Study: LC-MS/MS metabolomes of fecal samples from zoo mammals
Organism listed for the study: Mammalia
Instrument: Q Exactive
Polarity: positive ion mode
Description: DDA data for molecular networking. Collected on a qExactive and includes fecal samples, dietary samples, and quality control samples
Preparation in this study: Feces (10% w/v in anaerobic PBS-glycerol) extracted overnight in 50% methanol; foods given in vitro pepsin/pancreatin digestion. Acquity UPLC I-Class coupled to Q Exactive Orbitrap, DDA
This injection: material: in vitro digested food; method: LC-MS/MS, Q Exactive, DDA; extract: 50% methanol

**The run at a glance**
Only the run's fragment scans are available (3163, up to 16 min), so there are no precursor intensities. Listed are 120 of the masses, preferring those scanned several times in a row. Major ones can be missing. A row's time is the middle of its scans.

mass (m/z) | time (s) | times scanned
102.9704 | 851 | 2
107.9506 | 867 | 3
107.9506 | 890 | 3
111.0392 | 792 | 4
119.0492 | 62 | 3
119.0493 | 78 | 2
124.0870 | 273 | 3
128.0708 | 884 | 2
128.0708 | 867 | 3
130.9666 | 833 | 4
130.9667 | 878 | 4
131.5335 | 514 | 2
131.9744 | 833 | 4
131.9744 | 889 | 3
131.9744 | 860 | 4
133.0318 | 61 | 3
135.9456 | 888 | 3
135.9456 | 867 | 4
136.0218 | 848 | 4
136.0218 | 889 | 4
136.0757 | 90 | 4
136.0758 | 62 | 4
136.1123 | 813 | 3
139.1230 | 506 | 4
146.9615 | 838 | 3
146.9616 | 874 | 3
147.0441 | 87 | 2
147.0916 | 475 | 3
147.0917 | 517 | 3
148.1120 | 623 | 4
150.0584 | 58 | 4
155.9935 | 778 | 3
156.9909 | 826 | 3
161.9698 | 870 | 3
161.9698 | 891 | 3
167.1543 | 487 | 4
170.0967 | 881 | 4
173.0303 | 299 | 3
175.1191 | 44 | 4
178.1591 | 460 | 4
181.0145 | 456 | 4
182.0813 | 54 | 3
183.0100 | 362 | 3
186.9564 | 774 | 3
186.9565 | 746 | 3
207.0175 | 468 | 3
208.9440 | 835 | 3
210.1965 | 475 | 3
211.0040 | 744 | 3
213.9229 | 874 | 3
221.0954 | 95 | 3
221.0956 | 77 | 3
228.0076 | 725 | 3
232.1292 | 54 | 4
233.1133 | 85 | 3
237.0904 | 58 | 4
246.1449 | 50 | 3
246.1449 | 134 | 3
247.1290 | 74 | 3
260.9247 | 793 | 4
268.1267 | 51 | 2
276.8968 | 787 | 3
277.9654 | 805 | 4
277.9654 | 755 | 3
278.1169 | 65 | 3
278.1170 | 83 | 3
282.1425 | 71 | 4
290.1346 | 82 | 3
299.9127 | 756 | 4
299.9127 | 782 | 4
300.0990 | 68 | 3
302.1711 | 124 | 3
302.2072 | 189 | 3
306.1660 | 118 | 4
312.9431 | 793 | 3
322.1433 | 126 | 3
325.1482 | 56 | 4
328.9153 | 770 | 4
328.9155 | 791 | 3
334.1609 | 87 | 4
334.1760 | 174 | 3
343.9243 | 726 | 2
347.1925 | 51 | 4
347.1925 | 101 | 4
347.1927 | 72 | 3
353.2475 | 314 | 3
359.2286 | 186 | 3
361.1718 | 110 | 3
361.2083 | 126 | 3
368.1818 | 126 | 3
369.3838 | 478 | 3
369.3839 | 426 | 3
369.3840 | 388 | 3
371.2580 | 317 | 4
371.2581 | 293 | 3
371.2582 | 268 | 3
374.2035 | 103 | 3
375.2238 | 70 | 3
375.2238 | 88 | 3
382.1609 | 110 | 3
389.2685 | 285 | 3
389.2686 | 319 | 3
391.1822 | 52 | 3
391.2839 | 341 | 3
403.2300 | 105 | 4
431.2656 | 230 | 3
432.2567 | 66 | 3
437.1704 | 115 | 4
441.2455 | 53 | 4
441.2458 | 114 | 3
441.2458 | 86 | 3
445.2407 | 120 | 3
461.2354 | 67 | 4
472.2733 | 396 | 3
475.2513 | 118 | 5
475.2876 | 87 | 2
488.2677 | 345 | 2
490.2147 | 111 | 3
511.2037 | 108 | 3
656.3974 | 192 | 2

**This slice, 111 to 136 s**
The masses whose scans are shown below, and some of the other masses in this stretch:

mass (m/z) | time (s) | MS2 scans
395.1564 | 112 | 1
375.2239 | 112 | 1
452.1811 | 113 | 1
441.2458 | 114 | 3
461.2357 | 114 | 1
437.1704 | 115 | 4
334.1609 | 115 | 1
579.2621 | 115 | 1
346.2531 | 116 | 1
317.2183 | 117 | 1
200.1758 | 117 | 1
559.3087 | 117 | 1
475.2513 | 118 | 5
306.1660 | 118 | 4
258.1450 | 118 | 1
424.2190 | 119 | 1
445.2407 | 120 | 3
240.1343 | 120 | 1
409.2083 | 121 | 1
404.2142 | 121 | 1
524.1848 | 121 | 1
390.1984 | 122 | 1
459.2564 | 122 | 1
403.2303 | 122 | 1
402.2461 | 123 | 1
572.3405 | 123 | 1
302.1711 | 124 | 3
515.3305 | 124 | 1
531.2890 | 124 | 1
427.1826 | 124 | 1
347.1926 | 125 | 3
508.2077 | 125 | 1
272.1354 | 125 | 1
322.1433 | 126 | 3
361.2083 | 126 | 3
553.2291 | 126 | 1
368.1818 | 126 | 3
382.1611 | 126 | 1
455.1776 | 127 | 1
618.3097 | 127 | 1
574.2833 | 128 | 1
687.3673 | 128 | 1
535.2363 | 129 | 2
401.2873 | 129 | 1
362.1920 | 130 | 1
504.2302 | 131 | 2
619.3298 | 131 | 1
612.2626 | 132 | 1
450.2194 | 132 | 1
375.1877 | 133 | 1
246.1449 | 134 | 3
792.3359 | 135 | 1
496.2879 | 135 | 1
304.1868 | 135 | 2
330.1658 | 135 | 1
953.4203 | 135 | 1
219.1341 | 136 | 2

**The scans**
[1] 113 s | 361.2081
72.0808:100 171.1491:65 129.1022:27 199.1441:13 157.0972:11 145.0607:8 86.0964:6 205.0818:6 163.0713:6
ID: Likely formula C15H28N4O6 ([M+H]+, ion C15H29N4O6+). Class: Polypeptides.
Possible structures for C15H28N4O6 [M+H]+ (probability):
  CC(C)C(N)C(=O)NC(C(=O)NCC(=O)NC(CO)C(=O)O)C(C)C (in silico) (22%)
  not listed (78%)
Peak formulas, by exact mass:
  205.0818 = C7H13N2O5+
  199.1441 = C10H19N2O2+
  171.1491 = C9H19N2O+
  163.0713 = C5H11N2O4+
  157.0972 = C7H13N2O2+
  145.0607 = C5H9N2O3+
  129.1022 = C6H13N2O+
  86.0964 = C5H12N+
  72.0808 = C4H10N+

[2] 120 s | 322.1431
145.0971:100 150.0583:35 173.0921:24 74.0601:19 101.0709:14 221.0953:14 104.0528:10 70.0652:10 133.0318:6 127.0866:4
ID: Likely formula C12H23N3O5S ([M+H]+, ion C12H24N3O5S+). Class: Polypeptides.
Possible structures for C12H23N3O5S [M+H]+ (probability):
  Thr-Ala-Met, CSCCC(NC(=O)C(C)NC(=O)C(N)C(C)O)C(=O)O (49%)
  not listed (51%)
Peak formulas, by exact mass:
  221.0953 = C8H17N2O3S+
  173.0921 = C7H13N2O3+
  150.0583 = C5H12NO2S+
  145.0971 = C6H13N2O2+
  133.0318 = C5H9O2S+
  127.0866 = C6H11N2O+
  104.0528 = C4H10NS+
  101.0709 = C4H9N2O+
  74.0601 = C3H8NO+
  70.0652 = C4H8N+

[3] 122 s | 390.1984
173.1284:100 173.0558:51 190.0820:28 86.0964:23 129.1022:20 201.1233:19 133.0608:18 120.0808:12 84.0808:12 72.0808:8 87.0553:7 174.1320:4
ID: Best ion formula, uncertain: C15H28N5O7+.
Possible structures for C15H27N5O7 [M+H]+ (probability):
  CC(C)CC(NC(=O)C(N)CO)C(=O)NCC(=O)NCC(=O)NCC(=O)O (in silico) (4%)
  CCC(C)C(NC(=O)C(N)CO)C(=O)NCC(=O)NC(CC(N)=O)C(=O)O (in silico) (3%)
  CC(C)CC(NC(=O)C(N)CO)C(=O)NCC(=O)NC(CC(N)=O)C(=O)O (in silico) (3%)
  not listed (90%)
Peak formulas, by exact mass:
  201.1233 = C9H17N2O3+
  190.0820 = C6H12N3O4+
  173.1284 = C8H17N2O2+
  173.0558 = C6H9N2O4+
  133.0608 = C4H9N2O3+
  129.1022 = C6H13N2O+
  120.0808 = C8H10N+
  87.0553 = C3H7N2O+
  86.0964 = C5H12N+
  84.0808 = C5H10N+
  72.0808 = C4H10N+

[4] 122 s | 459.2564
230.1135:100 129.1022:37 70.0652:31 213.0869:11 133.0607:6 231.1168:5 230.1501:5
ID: Best ion formula, uncertain: C19H35N6O7+.
Peak formulas, by exact mass:
  230.1501 = C10H20N3O3+
  230.1135 = C9H16N3O4+
  213.0869 = C9H13N2O4+
  133.0607 = C4H9N2O3+
  129.1022 = C6H13N2O+
  70.0652 = C4H8N+

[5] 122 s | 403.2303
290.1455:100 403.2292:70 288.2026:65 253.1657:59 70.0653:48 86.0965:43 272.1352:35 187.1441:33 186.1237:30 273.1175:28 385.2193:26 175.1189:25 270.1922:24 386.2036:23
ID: Likely formula C16H30N6O6 ([M+H]+, ion C16H31N6O6+).
Possible structures for C16H30N6O6 [M+H]+ (probability):
  isoleucylaspartylarginine, CCC(C)C(N)C(=O)NC(CC(=O)O)C(=O)NC(CCCN=C(N)N)C(=O)O (15%)
  Ile-Arg-Asp, CCC(C)C(N)C(=O)NC(CCCN=C(N)N)C(=O)NC(CC(=O)O)C(=O)O (12%)
  leucylaspartylarginine, CC(C)CC(N)C(=O)NC(CC(=O)O)C(=O)NC(CCCN=C(N)N)C(=O)O (8%)
  Asp-Arg-Ile, CCC(C)C(NC(=O)C(CCCN=C(N)N)NC(=O)C(N)CC(=O)O)C(=O)O (4%)
  Leu-Arg-Asp, CC(C)CC(N)C(=O)NC(CCCN=C(N)N)C(=O)NC(CC(=O)O)C(=O)O (4%)
  not listed (57%)
Peak formulas, by exact mass:
  403.2292 = C16H31N6O6+ precursor
  386.2036 = C16H28N5O6+ (loss of NH3)
  385.2193 = C16H29N6O5+ (loss of H2O)
  290.1455 = C10H20N5O5+
  288.2026 = C12H26N5O3+
  272.1352 = C10H18N5O4+
  270.1922 = C12H24N5O2+
  253.1657 = C12H21N4O2+
  187.1441 = C9H19N2O2+
  186.1237 = C8H16N3O2+
  175.1189 = C6H15N4O2+
  86.0965 = C5H12N+
  70.0653 = C4H8N+

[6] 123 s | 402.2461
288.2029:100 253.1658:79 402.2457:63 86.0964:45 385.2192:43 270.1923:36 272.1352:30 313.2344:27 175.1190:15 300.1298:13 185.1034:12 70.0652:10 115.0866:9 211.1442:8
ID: Likely formula C16H31N7O5 ([M+H]+, ion C16H32N7O5+). Class: Polypeptides.
Possible structures for C16H31N7O5 [M+H]+ (probability):
  leucylasparagylarginine, CC(C)CC(N)C(=O)NC(CC(N)=O)C(=O)NC(CCCN=C(N)N)C(=O)O (9%)
  Ile-Arg-Asn, CCC(C)C(N)C(=O)NC(CCCN=C(N)N)C(=O)NC(CC(N)=O)C(=O)O (8%)
  Ile-Asn-Arg, CCC(C)C(N)C(=O)NC(CC(N)=O)C(=O)NC(CCCN=C(N)N)C(=O)O (6%)
  Asn-Leu-Arg, CC(C)CC(NC(=O)C(N)CC(N)=O)C(=O)NC(CCCN=C(N)N)C(=O)O (6%)
  Leu-Arg-Asn, CC(C)CC(N)C(=O)NC(CCCN=C(N)N)C(=O)NC(CC(N)=O)C(=O)O (5%)
  not listed (66%)
Peak formulas, by exact mass:
  402.2457 = C16H32N7O5+ precursor
  385.2192 = C16H29N6O5+ (loss of NH3)
  313.2344 = C14H29N6O2+ (loss of C2H3NO3)
  300.1298 = C11H18N5O5+
  288.2029 = C12H26N5O3+
  272.1352 = C10H18N5O4+
  270.1923 = C12H24N5O2+
  253.1658 = C12H21N4O2+
  211.1442 = C11H19N2O2+
  185.1034 = C7H13N4O2+
  175.1190 = C6H15N4O2+
  115.0866 = C5H11N2O+
  86.0964 = C5H12N+
  70.0652 = C4H8N+

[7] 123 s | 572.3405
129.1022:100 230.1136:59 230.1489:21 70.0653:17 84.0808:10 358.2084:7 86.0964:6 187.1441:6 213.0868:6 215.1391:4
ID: Small ions: 129.1022 C6H13N2O+, 86.0964 C5H12N+, 84.0808 C5H10N+, 70.0653 C4H8N+. Often a marker: 70.0653 (proline immonium); isomers are possible.

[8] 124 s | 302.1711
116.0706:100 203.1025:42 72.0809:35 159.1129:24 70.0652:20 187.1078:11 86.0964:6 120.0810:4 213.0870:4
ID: [M+H]+ of C13H23N3O5; a weak lead is Ser-Val-Pro, CC(C)C(NC(=O)C(N)CO)C(=O)N1CCCC1C(=O)O or something close to it. Class: Carboxylic acids and derivatives.
Peak formulas, by exact mass:
  213.0870 = C9H13N2O4+ (loss of C4H11NO)
  203.1025 = C8H15N2O4+ (loss of C5H9NO)
  187.1078 = C8H15N2O3+
  159.1129 = C7H15N2O2+
  120.0810 = C8H10N+
  116.0706 = C5H10NO2+
  86.0964 = C5H12N+
  72.0809 = C4H10N+
  70.0652 = C4H8N+

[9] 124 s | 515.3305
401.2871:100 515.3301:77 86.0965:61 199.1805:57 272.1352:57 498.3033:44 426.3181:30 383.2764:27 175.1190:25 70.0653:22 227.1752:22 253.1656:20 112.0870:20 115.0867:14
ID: Likely formula C22H42N8O6 ([M+H]+, ion C22H43N8O6+). Class: Polypeptides.
Peak formulas, by exact mass:
  515.3301 = C22H43N8O6+ precursor
  498.3033 = C22H40N7O6+ (loss of NH3)
  426.3181 = C20H40N7O3+ (loss of C2H3NO3)
  401.2871 = C18H37N6O4+
  383.2764 = C18H35N6O3+
  272.1352 = C10H18N5O4+
  253.1656 = C12H21N4O2+
  227.1752 = C12H23N2O2+
  199.1805 = C11H23N2O+
  175.1190 = C6H15N4O2+
  115.0867 = C5H11N2O+
  112.0870 = C5H10N3+
  86.0965 = C5H12N+
  70.0653 = C4H8N+

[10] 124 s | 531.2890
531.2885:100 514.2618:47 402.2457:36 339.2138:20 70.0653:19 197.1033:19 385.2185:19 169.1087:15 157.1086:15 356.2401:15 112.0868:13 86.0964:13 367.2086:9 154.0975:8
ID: Best ion formula, uncertain: C21H39N8O8+.
Peak formulas, by exact mass:
  531.2885 = C21H39N8O8+ precursor
  514.2618 = C21H36N7O8+ (loss of NH3)
  402.2457 = C16H32N7O5+
  385.2185 = C16H29N6O5+
  339.2138 = C15H27N6O3+
  197.1033 = C8H13N4O2+
  169.1087 = C7H13N4O+
  157.1086 = C6H13N4O+
  154.0975 = C7H12N3O+
  112.0868 = C5H10N3+
  86.0964 = C5H12N+
  70.0653 = C4H8N+

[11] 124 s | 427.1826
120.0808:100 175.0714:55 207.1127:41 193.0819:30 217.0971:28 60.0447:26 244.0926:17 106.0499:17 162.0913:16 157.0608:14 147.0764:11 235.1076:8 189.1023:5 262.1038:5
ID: Likely formula C18H26N4O8 ([M+H]+, ion C18H27N4O8+). Class: Polypeptides.
Possible structures for C18H26N4O8 [M+H]+ (probability):
  NC(Cc1ccccc1)C(=O)NC(CO)C(=O)NC(CO)C(=O)NC(CO)C(=O)O (in silico) (25%)
  not listed (75%)
Peak formulas, by exact mass:
  262.1038 = C9H16N3O6+
  244.0926 = C9H14N3O5+
  235.1076 = C12H15N2O3+
  217.0971 = C12H13N2O2+
  207.1127 = C11H15N2O2+
  193.0819 = C6H13N2O5+
  189.1023 = C11H13N2O+
  175.0714 = C6H11N2O4+
  162.0913 = C10H12NO+
  157.0608 = C6H9N2O3+
  147.0764 = C5H11N2O3+
  120.0808 = C8H10N+
  106.0499 = C3H8NO3+
  60.0447 = C2H6NO+

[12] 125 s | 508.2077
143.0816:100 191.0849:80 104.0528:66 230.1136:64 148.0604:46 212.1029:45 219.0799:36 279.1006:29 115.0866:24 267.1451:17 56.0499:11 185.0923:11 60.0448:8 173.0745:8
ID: Small ions: 148.0604 C5H10NO4+, 143.0816 C6H11N2O2+, 115.0866 C5H11N2O+, 60.0448 C2H6NO+, 56.0499 C3H6N+.

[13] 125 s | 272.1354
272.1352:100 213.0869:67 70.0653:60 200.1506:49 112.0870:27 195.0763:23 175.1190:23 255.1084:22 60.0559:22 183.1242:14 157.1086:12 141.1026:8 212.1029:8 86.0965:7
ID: Best ion formula, uncertain: C10H18N5O4+. Class: Carboxylic acids and derivatives.
Peak formulas, by exact mass:
  272.1352 = C10H18N5O4+ precursor
  255.1084 = C10H15N4O4+ (loss of NH3)
  213.0869 = C9H13N2O4+ (loss of CH5N3)
  212.1029 = C9H14N3O3+ (loss of CH4N2O)
  200.1506 = C8H18N5O+ (loss of C2O3)
  195.0763 = C9H11N2O3+ (loss of CH7N3O)
  183.1242 = C8H15N4O+ (loss of C2H3NO3)
  175.1190 = C6H15N4O2+ (loss of C4H3NO2)
  157.1086 = C6H13N4O+
  141.1026 = C7H13N2O+
  112.0870 = C5H10N3+
  86.0965 = C5H12N+
  70.0653 = C4H8N+

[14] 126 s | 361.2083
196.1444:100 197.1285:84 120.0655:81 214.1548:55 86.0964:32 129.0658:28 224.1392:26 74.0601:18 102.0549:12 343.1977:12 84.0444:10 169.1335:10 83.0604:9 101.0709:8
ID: Likely formula C15H28N4O6 ([M+H]+, ion C15H29N4O6+).
Possible structures for C15H28N4O6 [M+H]+ (probability):
  Gln-Leu-Thr, CC(C)CC(NC(=O)C(N)CCC(N)=O)C(=O)NC(C(=O)O)C(C)O (11%)
  Gln-Ile-Thr, CCC(C)C(NC(=O)C(N)CCC(N)=O)C(=O)NC(C(=O)O)C(C)O (8%)
  not listed (81%)
Peak formulas, by exact mass:
  343.1977 = C15H27N4O5+ (loss of H2O)
  224.1392 = C11H18N3O2+
  214.1548 = C10H20N3O2+
  197.1285 = C10H17N2O2+
  196.1444 = C10H18N3O+
  169.1335 = C9H17N2O+
  129.0658 = C5H9N2O2+
  120.0655 = C4H10NO3+
  102.0549 = C4H8NO2+
  101.0709 = C4H9N2O+
  86.0964 = C5H12N+
  84.0444 = C4H6NO+
  83.0604 = C4H7N2+
  74.0601 = C3H8NO+

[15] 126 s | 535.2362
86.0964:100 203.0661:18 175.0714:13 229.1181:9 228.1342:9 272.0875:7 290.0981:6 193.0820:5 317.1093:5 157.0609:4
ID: Likely formula C20H34N6O11 ([M+H]+, ion C20H35N6O11+). Class: Polypeptides.
Peak formulas, by exact mass:
  317.1093 = C11H17N4O7+
  290.0981 = C10H16N3O7+
  272.0875 = C10H14N3O6+
  229.1181 = C10H17N2O4+
  228.1342 = C10H18N3O3+
  203.0661 = C7H11N2O5+
  193.0820 = C6H13N2O5+
  175.0714 = C6H11N2O4+
  157.0609 = C6H9N2O3+
  86.0964 = C5H12N+

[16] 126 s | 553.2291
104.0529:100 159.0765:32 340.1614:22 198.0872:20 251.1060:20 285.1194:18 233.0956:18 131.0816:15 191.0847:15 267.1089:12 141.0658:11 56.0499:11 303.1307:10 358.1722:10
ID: Likely formula C20H36N6O10S ([M+H]+, ion C20H37N6O10S+).
Peak formulas, by exact mass:
  358.1722 = C14H24N5O6+
  340.1614 = C14H22N5O5+
  303.1307 = C11H19N4O6+
  285.1194 = C11H17N4O5+
  267.1089 = C11H15N4O4+
  198.0872 = C8H12N3O3+
  159.0765 = C6H11N2O3+
  141.0658 = C6H9N2O2+
  131.0816 = C5H11N2O2+
  104.0529 = C4H10NS+
  56.0499 = C3H6N+

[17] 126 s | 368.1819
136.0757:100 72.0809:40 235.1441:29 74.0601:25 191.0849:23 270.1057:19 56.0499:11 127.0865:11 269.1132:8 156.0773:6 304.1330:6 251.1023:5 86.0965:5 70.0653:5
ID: Likely formula C17H25N3O6 ([M+H]+, ion C17H26N3O6+). Class: Polypeptides.
Peak formulas, by exact mass:
  269.1132 = C12H17N2O5+ (loss of C5H9NO)
  251.1023 = C12H15N2O4+
  235.1441 = C13H19N2O2+
  191.0849 = C15H11+
  156.0773 = C6H10N3O2+
  136.0757 = C8H10NO+
  127.0865 = C6H11N2O+
  86.0965 = C5H12N+
  74.0601 = C3H8NO+
  72.0809 = C4H10N+
  70.0653 = C4H8N+
  56.0499 = C3H6N+

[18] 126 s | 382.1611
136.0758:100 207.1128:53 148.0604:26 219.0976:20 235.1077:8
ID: [M+H]+ of C17H23N3O7; a weak lead is Tyr-Ala-Glu, CC(NC(=O)C(N)Cc1ccc(O)cc1)C(=O)NC(CCC(=O)O)C(=O)O or something close to it.
Peak formulas, by exact mass:
  235.1077 = C12H15N2O3+
  219.0976 = C8H15N2O5+
  207.1128 = C11H15N2O2+
  148.0604 = C5H10NO4+
  136.0758 = C8H10NO+

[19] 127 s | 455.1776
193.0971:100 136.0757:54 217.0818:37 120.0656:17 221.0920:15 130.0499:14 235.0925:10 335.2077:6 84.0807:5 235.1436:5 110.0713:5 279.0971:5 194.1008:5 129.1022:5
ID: Likely formula C19H26N4O9 ([M+H]+, ion C19H27N4O9+). Class: Polypeptides.
Possible structures for C19H26N4O9 [M+H]+ (probability):
  CC(O)C(NC(=O)C(CC(=O)O)NC(=O)C(Cc1ccc(O)cc1)NC(=O)CN)C(=O)O (in silico) (22%)
  not listed (78%)
Peak formulas, by exact mass:
  279.0971 = C13H15N2O5+
  235.1436 = C13H19N2O2+
  235.0925 = C8H15N2O6+
  221.0920 = C11H13N2O3+
  217.0818 = C8H13N2O5+
  193.0971 = C10H13N2O2+
  136.0757 = C8H10NO+
  130.0499 = C5H8NO3+
  129.1022 = C6H13N2O+
  120.0656 = C4H10NO3+
  110.0713 = C5H8N3+
  84.0807 = C5H10N+

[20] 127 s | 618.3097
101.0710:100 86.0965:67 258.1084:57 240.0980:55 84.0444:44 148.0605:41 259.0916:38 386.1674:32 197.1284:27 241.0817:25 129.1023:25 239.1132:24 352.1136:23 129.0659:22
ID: Best ion formula, uncertain: C25H44N7O11+.
Peak formulas, by exact mass:
  386.1674 = C15H24N5O7+
  352.1136 = C15H18N3O7+
  259.0916 = C10H15N2O6+
  258.1084 = C10H16N3O5+
  241.0817 = C10H13N2O5+
  240.0980 = C10H14N3O4+
  197.1284 = C10H17N2O2+
  148.0605 = C5H10NO4+
  129.1023 = C6H13N2O+
  129.0659 = C5H9N2O2+
  101.0710 = C4H9N2O+
  86.0965 = C5H12N+
  84.0444 = C4H6NO+

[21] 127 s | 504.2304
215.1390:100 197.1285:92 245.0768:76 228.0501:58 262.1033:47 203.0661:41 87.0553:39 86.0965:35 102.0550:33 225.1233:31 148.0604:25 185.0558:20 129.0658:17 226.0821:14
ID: Likely formula C20H33N5O10 ([M+H]+, ion C20H34N5O10+). Class: Polypeptides.
Peak formulas, by exact mass:
  262.1033 = C9H16N3O6+
  245.0768 = C9H13N2O6+
  228.0501 = C9H10NO6+
  226.0821 = C9H12N3O4+
  225.1233 = C11H17N2O3+
  215.1390 = C10H19N2O3+
  203.0661 = C7H11N2O5+
  197.1285 = C10H17N2O2+
  185.0558 = C7H9N2O4+
  148.0604 = C5H10NO4+
  129.0658 = C5H9N2O2+
  102.0550 = C4H8NO2+
  87.0553 = C3H7N2O+
  86.0965 = C5H12N+

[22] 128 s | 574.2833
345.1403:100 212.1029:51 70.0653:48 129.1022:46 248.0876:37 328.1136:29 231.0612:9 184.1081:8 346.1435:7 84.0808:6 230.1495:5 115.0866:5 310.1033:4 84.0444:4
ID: Small ions: 129.1022 C6H13N2O+, 84.0808 C5H10N+, 70.0653 C4H8N+. Often a marker: 70.0653 (proline immonium); isomers are possible.

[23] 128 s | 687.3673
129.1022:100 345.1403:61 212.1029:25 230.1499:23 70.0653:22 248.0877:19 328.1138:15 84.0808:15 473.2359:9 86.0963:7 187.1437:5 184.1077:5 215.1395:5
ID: Small ions: 129.1022 C6H13N2O+, 86.0963 C5H12N+, 84.0808 C5H10N+, 70.0653 C4H8N+. Often a marker: 70.0653 (proline immonium); isomers are possible.

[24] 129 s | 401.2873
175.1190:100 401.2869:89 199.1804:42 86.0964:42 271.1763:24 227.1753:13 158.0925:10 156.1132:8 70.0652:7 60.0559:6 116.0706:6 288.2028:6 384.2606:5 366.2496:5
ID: isoleucylleucylarginine, CCC(C)C(N)C(=O)NC(CC(C)C)C(=O)NC(CCCN=C(N)N)C(=O)O or a close isomer (C18H36N6O4, [M+H]+). Class: Polypeptides.
Peak formulas, by exact mass:
  401.2869 = C18H37N6O4+ precursor
  384.2606 = C18H34N5O4+ (loss of NH3)
  366.2496 = C18H32N5O3+ (loss of H2O + NH3)
  288.2028 = C12H26N5O3+
  271.1763 = C12H23N4O3+
  227.1753 = C12H23N2O2+
  199.1804 = C11H23N2O+
  175.1190 = C6H15N4O2+
  158.0925 = C6H12N3O2+
  156.1132 = C7H14N3O+
  116.0706 = C5H10NO2+
  86.0964 = C5H12N+
  70.0652 = C4H8N+

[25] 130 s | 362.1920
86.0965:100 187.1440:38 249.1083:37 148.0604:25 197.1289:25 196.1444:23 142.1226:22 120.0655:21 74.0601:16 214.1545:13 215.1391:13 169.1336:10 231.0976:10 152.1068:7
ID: Likely formula C15H27N3O7 ([M+H]+, ion C15H28N3O7+). Class: Polypeptides.
Possible structures for C15H27N3O7 [M+H]+ (probability):
  Leu-Thr-Glu, CC(C)CC(N)C(=O)NC(C(=O)NC(CCC(=O)O)C(=O)O)C(C)O (12%)
  Ile-Thr-Glu, CCC(C)C(N)C(=O)NC(C(=O)NC(CCC(=O)O)C(=O)O)C(C)O (9%)
  not listed (79%)
Peak formulas, by exact mass:
  249.1083 = C9H17N2O6+
  231.0976 = C9H15N2O5+
  215.1391 = C10H19N2O3+
  214.1545 = C10H20N3O2+
  197.1289 = C10H17N2O2+
  196.1444 = C10H18N3O+
  187.1440 = C9H19N2O2+
  169.1336 = C9H17N2O+
  152.1068 = C9H14NO+
  148.0604 = C5H10NO4+
  142.1226 = C8H16NO+
  120.0655 = C4H10NO3+
  86.0965 = C5H12N+
  74.0601 = C3H8NO+

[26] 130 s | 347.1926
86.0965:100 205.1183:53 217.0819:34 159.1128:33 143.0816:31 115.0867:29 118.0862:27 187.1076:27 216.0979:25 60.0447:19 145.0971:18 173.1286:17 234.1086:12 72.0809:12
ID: Likely formula C14H26N4O6 ([M+H]+, ion C14H27N4O6+).
Possible structures for C14H26N4O6 [M+H]+ (probability):
  CC(N)C(=O)NC(C)C(=O)NC(CO)C(=O)NC(C(=O)O)C(C)C (in silico) (8%)
  Ile-Asn-Thr, CCC(C)C(N)C(=O)NC(CC(N)=O)C(=O)NC(C(=O)O)C(C)O (8%)
  not listed (84%)
Peak formulas, by exact mass:
  234.1086 = C8H16N3O5+
  217.0819 = C8H13N2O5+
  216.0979 = C8H14N3O4+
  205.1183 = C8H17N2O4+
  187.1076 = C8H15N2O3+
  173.1286 = C8H17N2O2+
  159.1128 = C7H15N2O2+
  145.0971 = C6H13N2O2+
  143.0816 = C6H11N2O2+
  118.0862 = C5H12NO2+
  115.0867 = C5H11N2O+
  86.0965 = C5H12N+
  72.0809 = C4H10N+
  60.0447 = C2H6NO+

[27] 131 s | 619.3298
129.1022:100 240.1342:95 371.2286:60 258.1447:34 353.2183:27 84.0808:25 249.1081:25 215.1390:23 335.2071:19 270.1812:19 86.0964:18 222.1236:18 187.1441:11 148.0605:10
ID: Likely formula C26H46N6O11 ([M+H]+, ion C26H47N6O11+).
Possible structures for C26H46N6O11 [M+H]+ (probability):
  CC(C)CC(N)C(=O)NC(CCCCN)C(=O)NC(CCC(=O)O)C(=O)NC(C(=O)NC(CCC(=O)O)C(=O)O)C(C)O (in silico) (6%)
  CC(C)CC(NC(=O)C(NC(=O)C(CCC(=O)O)NC(=O)C(N)CCCCN)C(C)O)C(=O)NC(CCC(=O)O)C(=O)O (in silico) (5%)
  not listed (89%)
Peak formulas, by exact mass:
  353.2183 = C17H29N4O4+
  270.1812 = C13H24N3O3+
  258.1447 = C11H20N3O4+
  249.1081 = C9H17N2O6+
  240.1342 = C11H18N3O3+
  222.1236 = C11H16N3O2+
  215.1390 = C10H19N2O3+
  187.1441 = C9H19N2O2+
  148.0605 = C5H10NO4+
  129.1022 = C6H13N2O+
  86.0964 = C5H12N+
  84.0808 = C5H10N+

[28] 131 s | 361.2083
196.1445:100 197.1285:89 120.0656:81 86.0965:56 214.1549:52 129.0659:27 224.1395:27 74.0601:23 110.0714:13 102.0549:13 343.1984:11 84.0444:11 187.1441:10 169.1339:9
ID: Likely formula C15H28N4O6 ([M+H]+, ion C15H29N4O6+).
Possible structures for C15H28N4O6 [M+H]+ (probability):
  Gln-Leu-Thr, CC(C)CC(NC(=O)C(N)CCC(N)=O)C(=O)NC(C(=O)O)C(C)O (11%)
  Gln-Ile-Thr, CCC(C)C(NC(=O)C(N)CCC(N)=O)C(=O)NC(C(=O)O)C(C)O (8%)
  not listed (81%)
Peak formulas, by exact mass:
  343.1984 = C15H27N4O5+ (loss of H2O)
  224.1395 = C11H18N3O2+
  214.1549 = C10H20N3O2+
  197.1285 = C10H17N2O2+
  196.1445 = C10H18N3O+
  187.1441 = C9H19N2O2+
  169.1339 = C9H17N2O+
  129.0659 = C5H9N2O2+
  120.0656 = C4H10NO3+
  110.0714 = C5H8N3+
  102.0549 = C4H8NO2+
  86.0965 = C5H12N+
  84.0444 = C4H6NO+
  74.0601 = C3H8NO+

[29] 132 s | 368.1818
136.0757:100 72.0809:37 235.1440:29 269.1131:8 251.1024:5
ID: Likely formula C17H25N3O6 ([M+H]+, ion C17H26N3O6+). Class: Polypeptides.
Peak formulas, by exact mass:
  269.1131 = C12H17N2O5+ (loss of C5H9NO)
  251.1024 = C12H15N2O4+
  235.1440 = C13H19N2O2+
  136.0757 = C8H10NO+
  72.0809 = C4H10N+

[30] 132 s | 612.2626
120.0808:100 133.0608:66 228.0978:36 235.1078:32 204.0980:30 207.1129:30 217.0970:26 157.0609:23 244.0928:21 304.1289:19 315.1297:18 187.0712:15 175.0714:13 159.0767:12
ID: Small ions: 159.0767 C6H11N2O3+, 157.0609 C6H9N2O3+, 120.0808 C8H10N+. Often a marker: 120.0808 (phenylalanine immonium); isomers are possible.

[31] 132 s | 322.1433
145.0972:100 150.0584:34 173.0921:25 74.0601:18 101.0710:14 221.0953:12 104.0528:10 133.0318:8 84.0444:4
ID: Likely formula C12H23N3O5S ([M+H]+, ion C12H24N3O5S+). Class: Polypeptides.
Possible structures for C12H23N3O5S [M+H]+ (probability):
  Thr-Ala-Met, CSCCC(NC(=O)C(C)NC(=O)C(N)C(C)O)C(=O)O (49%)
  not listed (51%)
Peak formulas, by exact mass:
  221.0953 = C8H17N2O3S+
  173.0921 = C7H13N2O3+
  150.0584 = C5H12NO2S+
  145.0972 = C6H13N2O2+
  133.0318 = C5H9O2S+
  104.0528 = C4H10NS+
  101.0710 = C4H9N2O+
  84.0444 = C4H6NO+
  74.0601 = C3H8NO+

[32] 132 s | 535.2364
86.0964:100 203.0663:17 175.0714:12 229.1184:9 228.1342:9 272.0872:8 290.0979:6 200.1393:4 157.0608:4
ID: Likely formula C20H34N6O11 ([M+H]+, ion C20H35N6O11+). Class: Polypeptides.
Peak formulas, by exact mass:
  290.0979 = C10H16N3O7+
  272.0872 = C10H14N3O6+
  229.1184 = C10H17N2O4+
  228.1342 = C10H18N3O3+
  203.0663 = C7H11N2O5+
  200.1393 = C9H18N3O2+
  175.0714 = C6H11N2O4+
  157.0608 = C6H9N2O3+
  86.0964 = C5H12N+

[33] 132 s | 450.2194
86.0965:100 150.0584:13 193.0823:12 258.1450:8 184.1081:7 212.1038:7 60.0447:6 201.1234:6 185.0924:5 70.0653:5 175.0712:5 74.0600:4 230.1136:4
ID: Small ions: 86.0965 C5H12N+, 60.0447 C2H6NO+. Often a marker: 86.0965 (leucine or isoleucine immonium); isomers are possible.

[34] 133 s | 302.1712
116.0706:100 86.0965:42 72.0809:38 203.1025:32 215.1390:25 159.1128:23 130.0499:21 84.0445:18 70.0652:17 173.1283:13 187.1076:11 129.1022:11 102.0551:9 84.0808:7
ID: Likely formula C13H23N3O5 ([M+H]+, ion C13H24N3O5+).
Possible structures for C13H23N3O5 [M+H]+ (probability):
  Val-Ser-Pro, CC(C)C(N)C(=O)NC(CO)C(=O)N1CCCC1C(=O)O (9%)
  Ser-Val-Pro, CC(C)C(NC(=O)C(N)CO)C(=O)N1CCCC1C(=O)O (9%)
  not listed (82%)
Peak formulas, by exact mass:
  215.1390 = C10H19N2O3+ (loss of C3H5NO2)
  203.1025 = C8H15N2O4+ (loss of C5H9NO)
  187.1076 = C8H15N2O3+
  173.1283 = C8H17N2O2+
  159.1128 = C7H15N2O2+
  130.0499 = C5H8NO3+
  129.1022 = C6H13N2O+
  116.0706 = C5H10NO2+
  102.0551 = C4H8NO2+
  86.0965 = C5H12N+
  84.0808 = C5H10N+
  84.0445 = C4H6NO+
  72.0809 = C4H10N+
  70.0652 = C4H8N+

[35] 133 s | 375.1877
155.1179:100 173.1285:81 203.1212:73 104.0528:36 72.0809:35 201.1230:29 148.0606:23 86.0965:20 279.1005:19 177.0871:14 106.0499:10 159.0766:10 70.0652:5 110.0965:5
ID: Likely formula C15H26N4O7 ([M+H]+, ion C15H27N4O7+). A better scan would help confirm this.
Peak formulas, by exact mass:
  201.1230 = C9H17N2O3+
  177.0871 = C6H13N2O4+
  173.1285 = C8H17N2O2+
  159.0766 = C6H11N2O3+
  155.1179 = C8H15N2O+
  148.0606 = C5H10NO4+
  110.0965 = C7H12N+
  106.0499 = C3H8NO3+
  86.0965 = C5H12N+
  72.0809 = C4H10N+
  70.0652 = C4H8N+

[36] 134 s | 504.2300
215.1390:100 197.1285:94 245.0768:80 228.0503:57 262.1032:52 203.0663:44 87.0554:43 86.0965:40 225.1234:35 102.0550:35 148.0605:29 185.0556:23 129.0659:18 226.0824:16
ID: Likely formula C20H33N5O10 ([M+H]+, ion C20H34N5O10+). Class: Polypeptides.
Peak formulas, by exact mass:
  262.1032 = C9H16N3O6+
  245.0768 = C9H13N2O6+
  228.0503 = C9H10NO6+
  226.0824 = C9H12N3O4+
  225.1234 = C11H17N2O3+
  215.1390 = C10H19N2O3+
  203.0663 = C7H11N2O5+
  197.1285 = C10H17N2O2+
  185.0556 = C7H9N2O4+
  148.0605 = C5H10NO4+
  129.0659 = C5H9N2O2+
  102.0550 = C4H8NO2+
  87.0554 = C3H7N2O+
  86.0965 = C5H12N+

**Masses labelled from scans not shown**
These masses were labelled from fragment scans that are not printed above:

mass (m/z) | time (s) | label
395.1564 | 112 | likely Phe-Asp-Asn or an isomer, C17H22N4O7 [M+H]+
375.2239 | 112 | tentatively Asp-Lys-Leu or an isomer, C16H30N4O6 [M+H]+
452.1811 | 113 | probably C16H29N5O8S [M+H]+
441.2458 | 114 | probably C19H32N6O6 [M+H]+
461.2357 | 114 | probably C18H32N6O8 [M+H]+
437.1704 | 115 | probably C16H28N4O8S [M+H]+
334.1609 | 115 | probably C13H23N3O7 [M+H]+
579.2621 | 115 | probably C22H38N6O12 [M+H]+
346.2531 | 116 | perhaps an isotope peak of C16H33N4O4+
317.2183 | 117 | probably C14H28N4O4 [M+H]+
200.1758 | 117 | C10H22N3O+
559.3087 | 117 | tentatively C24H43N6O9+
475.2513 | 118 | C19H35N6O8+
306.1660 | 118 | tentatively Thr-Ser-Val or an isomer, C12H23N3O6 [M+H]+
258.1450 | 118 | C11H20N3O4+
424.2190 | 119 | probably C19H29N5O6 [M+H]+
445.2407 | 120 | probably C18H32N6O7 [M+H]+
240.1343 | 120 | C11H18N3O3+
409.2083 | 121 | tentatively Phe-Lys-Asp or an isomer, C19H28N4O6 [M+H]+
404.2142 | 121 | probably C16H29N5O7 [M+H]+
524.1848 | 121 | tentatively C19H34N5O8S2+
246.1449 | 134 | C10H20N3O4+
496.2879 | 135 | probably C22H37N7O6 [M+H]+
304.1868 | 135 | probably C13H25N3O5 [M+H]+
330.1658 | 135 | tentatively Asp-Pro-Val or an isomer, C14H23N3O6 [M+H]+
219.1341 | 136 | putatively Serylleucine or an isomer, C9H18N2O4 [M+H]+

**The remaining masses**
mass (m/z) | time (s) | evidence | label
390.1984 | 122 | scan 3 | tentatively C15H28N5O7+
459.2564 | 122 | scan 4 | tentatively C19H35N6O7+
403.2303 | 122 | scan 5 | probably C16H30N6O6 [M+H]+
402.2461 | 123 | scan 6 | probably C16H31N7O5 [M+H]+
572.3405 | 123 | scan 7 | not assigned
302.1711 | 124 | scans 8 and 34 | tentatively Ser-Val-Pro or an isomer, C13H23N3O5 [M+H]+
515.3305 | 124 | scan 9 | probably C22H42N8O6 [M+H]+
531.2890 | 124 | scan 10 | tentatively C21H39N8O8+
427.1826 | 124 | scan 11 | probably C18H26N4O8 [M+H]+
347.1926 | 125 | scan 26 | probably C14H26N4O6 [M+H]+
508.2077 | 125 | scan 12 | not assigned
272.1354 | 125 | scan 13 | tentatively C10H18N5O4+
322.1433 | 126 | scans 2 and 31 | probably C12H23N3O5S [M+H]+
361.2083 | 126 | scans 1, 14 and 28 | probably C15H28N4O6 [M+H]+
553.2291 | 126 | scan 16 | probably C20H36N6O10S [M+H]+
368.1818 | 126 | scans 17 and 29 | probably C17H25N3O6 [M+H]+
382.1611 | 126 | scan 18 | tentatively Tyr-Ala-Glu or an isomer, C17H23N3O7 [M+H]+
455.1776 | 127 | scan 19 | probably C19H26N4O9 [M+H]+
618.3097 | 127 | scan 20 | tentatively C25H44N7O11+
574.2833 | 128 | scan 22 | not assigned
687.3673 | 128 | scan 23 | not assigned
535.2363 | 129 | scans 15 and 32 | probably C20H34N6O11 [M+H]+
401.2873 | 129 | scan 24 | isoleucylleucylarginine or an isomer, C18H36N6O4 [M+H]+
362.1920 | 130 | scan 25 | probably C15H27N3O7 [M+H]+
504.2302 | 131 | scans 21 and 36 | probably C20H33N5O10 [M+H]+
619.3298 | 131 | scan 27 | probably C26H46N6O11 [M+H]+
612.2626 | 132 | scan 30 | not assigned
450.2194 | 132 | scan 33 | not assigned
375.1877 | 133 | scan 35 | probably C15H26N4O7 [M+H]+
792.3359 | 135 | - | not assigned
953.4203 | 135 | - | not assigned